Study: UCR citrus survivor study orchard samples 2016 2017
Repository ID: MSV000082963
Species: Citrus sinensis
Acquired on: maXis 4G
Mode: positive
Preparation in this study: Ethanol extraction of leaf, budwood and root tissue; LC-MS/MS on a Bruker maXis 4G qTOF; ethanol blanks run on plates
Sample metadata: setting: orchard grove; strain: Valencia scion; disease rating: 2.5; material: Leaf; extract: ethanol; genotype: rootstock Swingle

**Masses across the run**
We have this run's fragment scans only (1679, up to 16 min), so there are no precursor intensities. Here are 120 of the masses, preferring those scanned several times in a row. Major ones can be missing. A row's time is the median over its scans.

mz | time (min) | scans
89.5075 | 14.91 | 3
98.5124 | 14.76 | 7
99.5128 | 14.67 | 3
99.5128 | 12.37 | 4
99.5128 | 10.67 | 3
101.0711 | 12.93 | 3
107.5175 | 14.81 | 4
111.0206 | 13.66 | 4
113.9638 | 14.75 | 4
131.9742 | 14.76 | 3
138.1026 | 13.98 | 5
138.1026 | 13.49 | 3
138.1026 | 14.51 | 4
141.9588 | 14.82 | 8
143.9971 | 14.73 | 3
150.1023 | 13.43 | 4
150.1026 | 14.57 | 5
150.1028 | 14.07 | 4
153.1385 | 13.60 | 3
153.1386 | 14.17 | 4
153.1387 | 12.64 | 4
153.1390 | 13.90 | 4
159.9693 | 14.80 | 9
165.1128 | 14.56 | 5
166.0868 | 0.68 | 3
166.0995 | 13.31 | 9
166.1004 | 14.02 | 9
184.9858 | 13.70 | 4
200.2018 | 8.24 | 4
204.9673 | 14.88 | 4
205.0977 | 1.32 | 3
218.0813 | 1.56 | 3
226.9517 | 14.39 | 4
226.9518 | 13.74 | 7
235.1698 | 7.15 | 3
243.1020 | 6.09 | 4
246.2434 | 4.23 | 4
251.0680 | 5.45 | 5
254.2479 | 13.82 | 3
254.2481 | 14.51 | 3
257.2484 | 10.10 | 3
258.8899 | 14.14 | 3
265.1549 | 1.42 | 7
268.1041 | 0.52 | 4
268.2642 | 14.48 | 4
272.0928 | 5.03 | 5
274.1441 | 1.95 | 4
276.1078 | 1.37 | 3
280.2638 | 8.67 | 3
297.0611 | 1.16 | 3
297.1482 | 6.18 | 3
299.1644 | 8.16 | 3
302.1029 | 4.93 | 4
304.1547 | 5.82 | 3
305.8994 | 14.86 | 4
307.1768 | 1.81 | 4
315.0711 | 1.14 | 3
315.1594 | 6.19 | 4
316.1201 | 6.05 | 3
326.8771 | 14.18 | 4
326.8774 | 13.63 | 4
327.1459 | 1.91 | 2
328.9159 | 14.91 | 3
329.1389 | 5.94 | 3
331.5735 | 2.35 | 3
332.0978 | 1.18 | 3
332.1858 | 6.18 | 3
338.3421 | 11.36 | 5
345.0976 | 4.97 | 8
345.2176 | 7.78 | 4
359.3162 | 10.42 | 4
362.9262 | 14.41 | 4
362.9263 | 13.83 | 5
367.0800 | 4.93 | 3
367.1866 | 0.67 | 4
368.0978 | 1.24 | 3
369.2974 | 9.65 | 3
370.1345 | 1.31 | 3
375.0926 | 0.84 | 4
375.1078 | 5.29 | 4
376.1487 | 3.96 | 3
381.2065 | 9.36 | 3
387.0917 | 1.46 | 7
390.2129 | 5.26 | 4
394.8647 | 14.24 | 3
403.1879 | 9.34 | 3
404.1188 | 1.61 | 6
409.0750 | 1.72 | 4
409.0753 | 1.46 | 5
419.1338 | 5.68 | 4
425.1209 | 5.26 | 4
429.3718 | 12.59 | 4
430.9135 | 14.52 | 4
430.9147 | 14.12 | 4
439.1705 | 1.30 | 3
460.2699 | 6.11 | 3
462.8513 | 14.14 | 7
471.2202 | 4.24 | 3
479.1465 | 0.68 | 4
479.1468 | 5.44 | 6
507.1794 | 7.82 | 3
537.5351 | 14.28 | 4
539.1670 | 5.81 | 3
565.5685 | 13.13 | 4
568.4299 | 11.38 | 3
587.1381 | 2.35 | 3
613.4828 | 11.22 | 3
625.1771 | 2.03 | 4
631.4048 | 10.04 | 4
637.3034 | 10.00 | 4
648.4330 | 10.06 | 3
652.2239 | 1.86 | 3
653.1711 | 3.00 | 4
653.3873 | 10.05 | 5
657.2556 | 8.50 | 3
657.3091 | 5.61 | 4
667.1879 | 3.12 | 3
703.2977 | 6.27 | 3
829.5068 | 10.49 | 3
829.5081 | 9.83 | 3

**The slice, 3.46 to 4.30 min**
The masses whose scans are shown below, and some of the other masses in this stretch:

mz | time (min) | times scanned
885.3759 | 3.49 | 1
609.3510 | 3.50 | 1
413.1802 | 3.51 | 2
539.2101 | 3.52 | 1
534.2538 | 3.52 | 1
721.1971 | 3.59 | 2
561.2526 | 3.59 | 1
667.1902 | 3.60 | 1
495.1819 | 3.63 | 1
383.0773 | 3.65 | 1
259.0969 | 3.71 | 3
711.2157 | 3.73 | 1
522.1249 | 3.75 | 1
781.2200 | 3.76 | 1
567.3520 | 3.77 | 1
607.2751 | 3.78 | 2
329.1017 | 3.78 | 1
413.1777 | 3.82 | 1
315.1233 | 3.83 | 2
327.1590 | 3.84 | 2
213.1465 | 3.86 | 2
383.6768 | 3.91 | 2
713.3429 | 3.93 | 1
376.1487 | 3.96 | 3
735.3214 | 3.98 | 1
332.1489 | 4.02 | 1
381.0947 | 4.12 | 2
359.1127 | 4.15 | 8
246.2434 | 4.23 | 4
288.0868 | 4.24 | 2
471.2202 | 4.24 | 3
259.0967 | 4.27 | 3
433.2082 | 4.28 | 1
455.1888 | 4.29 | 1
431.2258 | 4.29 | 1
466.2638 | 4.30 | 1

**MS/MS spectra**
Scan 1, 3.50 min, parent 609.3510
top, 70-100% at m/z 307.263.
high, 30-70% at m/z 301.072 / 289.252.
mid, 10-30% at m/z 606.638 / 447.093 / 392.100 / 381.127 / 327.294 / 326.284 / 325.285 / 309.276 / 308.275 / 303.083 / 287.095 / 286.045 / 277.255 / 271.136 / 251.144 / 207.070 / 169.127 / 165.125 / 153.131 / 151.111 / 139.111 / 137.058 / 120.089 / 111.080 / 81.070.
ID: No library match. No formula scored well. Fragments with one fitting formula: 111.080 C7H11O+, 81.070 C6H9+.

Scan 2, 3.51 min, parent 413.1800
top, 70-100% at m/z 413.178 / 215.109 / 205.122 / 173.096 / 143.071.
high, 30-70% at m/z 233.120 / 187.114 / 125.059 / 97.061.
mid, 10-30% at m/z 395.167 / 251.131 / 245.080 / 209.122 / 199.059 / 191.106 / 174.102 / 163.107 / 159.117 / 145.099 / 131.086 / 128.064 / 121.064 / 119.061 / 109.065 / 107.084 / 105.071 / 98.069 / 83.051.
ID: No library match. No formula scored well. Fragments with one fitting formula: 163.107 C6H15N2O3+, 159.117 C12H15+, 143.071 C7H11O3+, 131.086 C10H11+, 119.061 C7H7N2+, 109.065 C7H9O+.

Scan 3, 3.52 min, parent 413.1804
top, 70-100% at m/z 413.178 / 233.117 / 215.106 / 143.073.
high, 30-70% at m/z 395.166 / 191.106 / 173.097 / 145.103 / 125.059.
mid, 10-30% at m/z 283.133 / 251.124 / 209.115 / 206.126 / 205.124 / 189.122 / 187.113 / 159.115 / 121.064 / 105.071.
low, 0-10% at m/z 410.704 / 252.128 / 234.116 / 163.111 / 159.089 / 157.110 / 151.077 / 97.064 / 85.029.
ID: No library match. No formula scored well. Precursor loses C6H12O6 to 233.117. Fragments with one fitting formula: 105.071 C8H9+, 85.029 C4H5O2+.

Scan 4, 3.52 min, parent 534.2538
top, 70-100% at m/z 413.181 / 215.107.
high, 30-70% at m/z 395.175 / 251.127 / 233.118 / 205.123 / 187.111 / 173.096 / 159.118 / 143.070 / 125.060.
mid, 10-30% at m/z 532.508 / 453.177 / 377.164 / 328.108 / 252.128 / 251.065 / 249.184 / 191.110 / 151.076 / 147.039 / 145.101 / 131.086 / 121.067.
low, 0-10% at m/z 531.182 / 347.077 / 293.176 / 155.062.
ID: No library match. No formula scored well. Fragments with one fitting formula: 159.118 C12H15+, 145.101 C11H13+, 143.070 C7H11O3+, 131.086 C10H11+, 125.060 C7H9O2+.

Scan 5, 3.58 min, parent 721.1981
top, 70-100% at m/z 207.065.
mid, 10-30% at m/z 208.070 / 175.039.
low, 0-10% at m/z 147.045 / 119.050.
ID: Tentative composition C33H37O18+. Estimated probability 0.67.
Peak formulas, by exact mass: 175.039 C10H7O3+; 207.065 C11H11O4+

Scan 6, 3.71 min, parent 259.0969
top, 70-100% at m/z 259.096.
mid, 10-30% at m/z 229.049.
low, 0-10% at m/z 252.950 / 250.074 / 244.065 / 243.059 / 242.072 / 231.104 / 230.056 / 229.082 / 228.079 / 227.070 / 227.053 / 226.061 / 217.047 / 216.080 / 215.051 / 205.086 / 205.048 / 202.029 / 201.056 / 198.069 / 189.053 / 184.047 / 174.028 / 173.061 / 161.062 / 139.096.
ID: Tentative composition C15H15O4+.

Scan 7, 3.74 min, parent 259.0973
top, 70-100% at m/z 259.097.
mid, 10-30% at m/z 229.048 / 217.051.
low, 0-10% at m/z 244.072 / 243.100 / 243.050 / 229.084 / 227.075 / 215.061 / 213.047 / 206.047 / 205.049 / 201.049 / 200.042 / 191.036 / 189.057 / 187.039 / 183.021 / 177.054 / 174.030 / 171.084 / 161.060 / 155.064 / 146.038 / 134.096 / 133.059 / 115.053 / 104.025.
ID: Composition C15H15O4+; not identified further.

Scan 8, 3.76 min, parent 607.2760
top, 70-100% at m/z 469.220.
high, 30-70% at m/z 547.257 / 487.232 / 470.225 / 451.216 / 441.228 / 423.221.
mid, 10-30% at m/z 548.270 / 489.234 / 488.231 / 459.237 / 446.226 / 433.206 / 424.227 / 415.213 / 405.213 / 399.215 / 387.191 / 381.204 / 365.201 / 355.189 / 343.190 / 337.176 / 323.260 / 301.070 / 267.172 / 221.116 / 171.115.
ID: Tentative composition C31H43O12+. A better scan would help confirm this.

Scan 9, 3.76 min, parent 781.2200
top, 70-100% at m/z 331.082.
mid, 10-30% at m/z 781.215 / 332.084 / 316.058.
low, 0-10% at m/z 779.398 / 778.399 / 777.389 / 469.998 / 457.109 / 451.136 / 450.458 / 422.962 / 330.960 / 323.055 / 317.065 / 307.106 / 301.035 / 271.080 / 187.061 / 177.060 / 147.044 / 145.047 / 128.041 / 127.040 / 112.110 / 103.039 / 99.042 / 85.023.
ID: Tentative composition C35H41O20+. Estimated probability 0.82.
Peak formulas, by exact mass: 127.040 C6H7O3+; 187.061 C8H11O5+; 301.035 C15H9O7+; 316.058 C16H12O7+•; 331.082 C17H15O7+; 781.215 precursor

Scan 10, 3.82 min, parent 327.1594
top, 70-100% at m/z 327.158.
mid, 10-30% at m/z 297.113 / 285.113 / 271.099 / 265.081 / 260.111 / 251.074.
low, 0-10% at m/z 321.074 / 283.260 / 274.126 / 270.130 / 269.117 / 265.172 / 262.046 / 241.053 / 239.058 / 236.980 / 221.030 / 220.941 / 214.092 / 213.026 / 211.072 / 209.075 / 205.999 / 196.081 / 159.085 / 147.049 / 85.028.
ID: Likely formula C20H22O4 ([M+H]+, ion C20H23O4+).

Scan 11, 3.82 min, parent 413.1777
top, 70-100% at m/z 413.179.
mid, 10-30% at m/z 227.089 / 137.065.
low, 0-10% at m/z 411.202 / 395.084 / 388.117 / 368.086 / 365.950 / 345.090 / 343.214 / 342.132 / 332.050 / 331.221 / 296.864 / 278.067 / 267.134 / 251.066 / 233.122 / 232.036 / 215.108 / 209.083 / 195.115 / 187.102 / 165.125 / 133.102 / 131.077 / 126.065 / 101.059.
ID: Tentative composition C18H30NaO9+. This ion alone may not settle the call.

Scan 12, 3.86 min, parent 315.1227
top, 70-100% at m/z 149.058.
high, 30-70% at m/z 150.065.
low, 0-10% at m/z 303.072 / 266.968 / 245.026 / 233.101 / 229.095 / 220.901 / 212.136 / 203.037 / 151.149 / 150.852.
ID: Composition C18H19O5+; not identified further. A better scan would help confirm this.

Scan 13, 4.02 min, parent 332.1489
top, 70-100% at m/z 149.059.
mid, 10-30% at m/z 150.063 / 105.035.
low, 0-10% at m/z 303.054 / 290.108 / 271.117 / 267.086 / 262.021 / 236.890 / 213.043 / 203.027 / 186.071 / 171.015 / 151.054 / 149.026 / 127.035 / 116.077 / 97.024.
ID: [M+NH4]+ of C18H18O5; best candidate, uncertain: Diethylene glycol dibenzoate, O=C(OCCOCCOC(=O)c1ccccc1)c1ccccc1. A better scan would help confirm this. Estimated probability 0.69.
Peak formulas, by exact mass: 149.059 C9H9O2+; 151.054 C12H7+
Possible structures for C18H18O5 [M+NH4]+ (probability): Diethylene glycol dibenzoate, O=C(OCCOCCOC(=O)c1ccccc1)c1ccccc1: 69%; none of these: 31%

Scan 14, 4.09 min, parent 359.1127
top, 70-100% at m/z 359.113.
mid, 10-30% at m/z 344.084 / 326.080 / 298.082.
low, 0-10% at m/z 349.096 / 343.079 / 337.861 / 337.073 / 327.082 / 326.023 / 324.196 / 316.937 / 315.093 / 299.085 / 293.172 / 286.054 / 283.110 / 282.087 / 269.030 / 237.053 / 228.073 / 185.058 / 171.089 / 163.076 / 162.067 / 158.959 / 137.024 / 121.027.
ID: Likely formula C19H18O7 ([M+H]+, ion C19H19O7+).

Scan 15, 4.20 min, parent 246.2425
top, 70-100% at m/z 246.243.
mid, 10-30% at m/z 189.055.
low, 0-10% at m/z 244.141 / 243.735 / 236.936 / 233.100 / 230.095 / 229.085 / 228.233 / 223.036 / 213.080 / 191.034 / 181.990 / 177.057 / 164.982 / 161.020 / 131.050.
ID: Composition C14H32NO2+; not identified further. A better scan would help confirm this.

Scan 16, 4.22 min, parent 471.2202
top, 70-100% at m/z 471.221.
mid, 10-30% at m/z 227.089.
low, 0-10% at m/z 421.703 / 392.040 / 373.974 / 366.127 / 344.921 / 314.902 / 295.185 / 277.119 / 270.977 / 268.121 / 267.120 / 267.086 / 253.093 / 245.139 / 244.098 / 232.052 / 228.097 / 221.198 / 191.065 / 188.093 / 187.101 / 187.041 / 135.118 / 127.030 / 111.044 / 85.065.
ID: Tentative composition C21H36NaO10+. Estimated probability 0.59.
Peak formulas, by exact mass: 85.065 C5H9O+; 111.044 C6H7O2+; 135.118 C10H15+; 227.089 C9H16NaO5+; 245.139 C12H21O5+; 253.093 C9H17O8+; 267.120 C12H20NaO5+; 471.221 precursor

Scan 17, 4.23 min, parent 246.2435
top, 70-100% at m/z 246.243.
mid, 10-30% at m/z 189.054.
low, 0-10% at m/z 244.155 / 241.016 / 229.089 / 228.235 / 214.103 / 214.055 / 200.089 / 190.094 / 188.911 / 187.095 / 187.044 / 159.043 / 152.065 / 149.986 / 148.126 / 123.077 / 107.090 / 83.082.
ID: Composition C14H32NO2+; not identified further. A better scan would help confirm this.

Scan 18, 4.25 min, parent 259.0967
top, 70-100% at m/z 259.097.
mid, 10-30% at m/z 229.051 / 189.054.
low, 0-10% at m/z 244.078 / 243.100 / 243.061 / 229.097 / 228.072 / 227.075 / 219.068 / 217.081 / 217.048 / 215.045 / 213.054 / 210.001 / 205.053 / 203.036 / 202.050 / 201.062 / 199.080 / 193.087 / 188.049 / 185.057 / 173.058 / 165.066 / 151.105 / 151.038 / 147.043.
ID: Composition C15H15O4+; not identified further.

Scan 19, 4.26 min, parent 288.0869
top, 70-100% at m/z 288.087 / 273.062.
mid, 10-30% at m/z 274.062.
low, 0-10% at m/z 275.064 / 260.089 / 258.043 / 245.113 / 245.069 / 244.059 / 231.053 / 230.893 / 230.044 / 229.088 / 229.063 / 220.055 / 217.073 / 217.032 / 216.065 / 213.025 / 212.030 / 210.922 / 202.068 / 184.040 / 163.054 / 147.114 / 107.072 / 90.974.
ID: Composition C15H14NO5+; not identified further. A better scan would help confirm this.

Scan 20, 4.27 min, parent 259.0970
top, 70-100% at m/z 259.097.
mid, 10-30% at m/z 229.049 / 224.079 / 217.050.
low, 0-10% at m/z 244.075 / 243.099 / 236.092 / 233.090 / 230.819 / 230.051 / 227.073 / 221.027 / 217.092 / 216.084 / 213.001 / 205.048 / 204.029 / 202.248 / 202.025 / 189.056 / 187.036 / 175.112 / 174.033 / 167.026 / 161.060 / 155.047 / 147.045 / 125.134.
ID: Composition C15H15O4+; not identified further.

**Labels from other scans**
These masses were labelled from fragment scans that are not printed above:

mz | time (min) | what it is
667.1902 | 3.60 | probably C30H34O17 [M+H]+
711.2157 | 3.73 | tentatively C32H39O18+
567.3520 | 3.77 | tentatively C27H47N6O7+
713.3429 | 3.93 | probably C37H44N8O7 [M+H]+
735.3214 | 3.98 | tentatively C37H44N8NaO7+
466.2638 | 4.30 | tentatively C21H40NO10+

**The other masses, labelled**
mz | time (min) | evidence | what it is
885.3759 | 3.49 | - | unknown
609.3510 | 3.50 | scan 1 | unknown
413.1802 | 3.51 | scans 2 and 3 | unknown
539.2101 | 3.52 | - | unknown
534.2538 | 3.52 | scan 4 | unknown
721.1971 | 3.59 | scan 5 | tentatively C33H37O18+
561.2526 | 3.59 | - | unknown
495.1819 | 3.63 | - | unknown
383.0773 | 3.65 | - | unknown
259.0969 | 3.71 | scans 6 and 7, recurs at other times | tentatively C15H15O4+ (perhaps background, or a peak's tail)
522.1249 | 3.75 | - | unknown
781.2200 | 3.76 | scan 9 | tentatively C35H41O20+
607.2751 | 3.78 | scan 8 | tentatively C31H43O12+
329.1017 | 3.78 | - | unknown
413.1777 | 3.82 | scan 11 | tentatively C18H30NaO9+
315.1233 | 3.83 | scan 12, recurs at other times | probably C18H19O5+ (perhaps background, or a peak's tail)
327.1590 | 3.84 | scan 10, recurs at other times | probably C20H22O4 [M+H]+ (perhaps background, or a peak's tail)
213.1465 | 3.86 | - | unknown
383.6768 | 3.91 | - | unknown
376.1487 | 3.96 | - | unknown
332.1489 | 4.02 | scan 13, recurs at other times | tentatively Diethylene glycol dibenzoate, C18H18O5 [M+NH4]+, usually a lab contaminant (perhaps background, or a peak's tail)
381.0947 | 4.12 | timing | probably [M+Na]+ of the molecule that gives 359.1127 (C19H18O7)
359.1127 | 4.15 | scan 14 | probably C19H18O7 [M+H]+
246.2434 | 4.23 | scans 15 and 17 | probably C14H32NO2+
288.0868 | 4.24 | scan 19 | probably C15H14NO5+
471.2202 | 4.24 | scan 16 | tentatively C21H36NaO10+
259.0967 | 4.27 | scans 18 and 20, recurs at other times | probably C15H15O4+ (perhaps background, or a peak's tail)
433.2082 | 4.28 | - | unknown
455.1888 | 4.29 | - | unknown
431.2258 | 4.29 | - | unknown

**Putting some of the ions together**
- At 4.15 min, 2 masses probably come from one molecule, C19H18O7: 359.1127 [M+H]+ and 381.0947 [M+Na]+.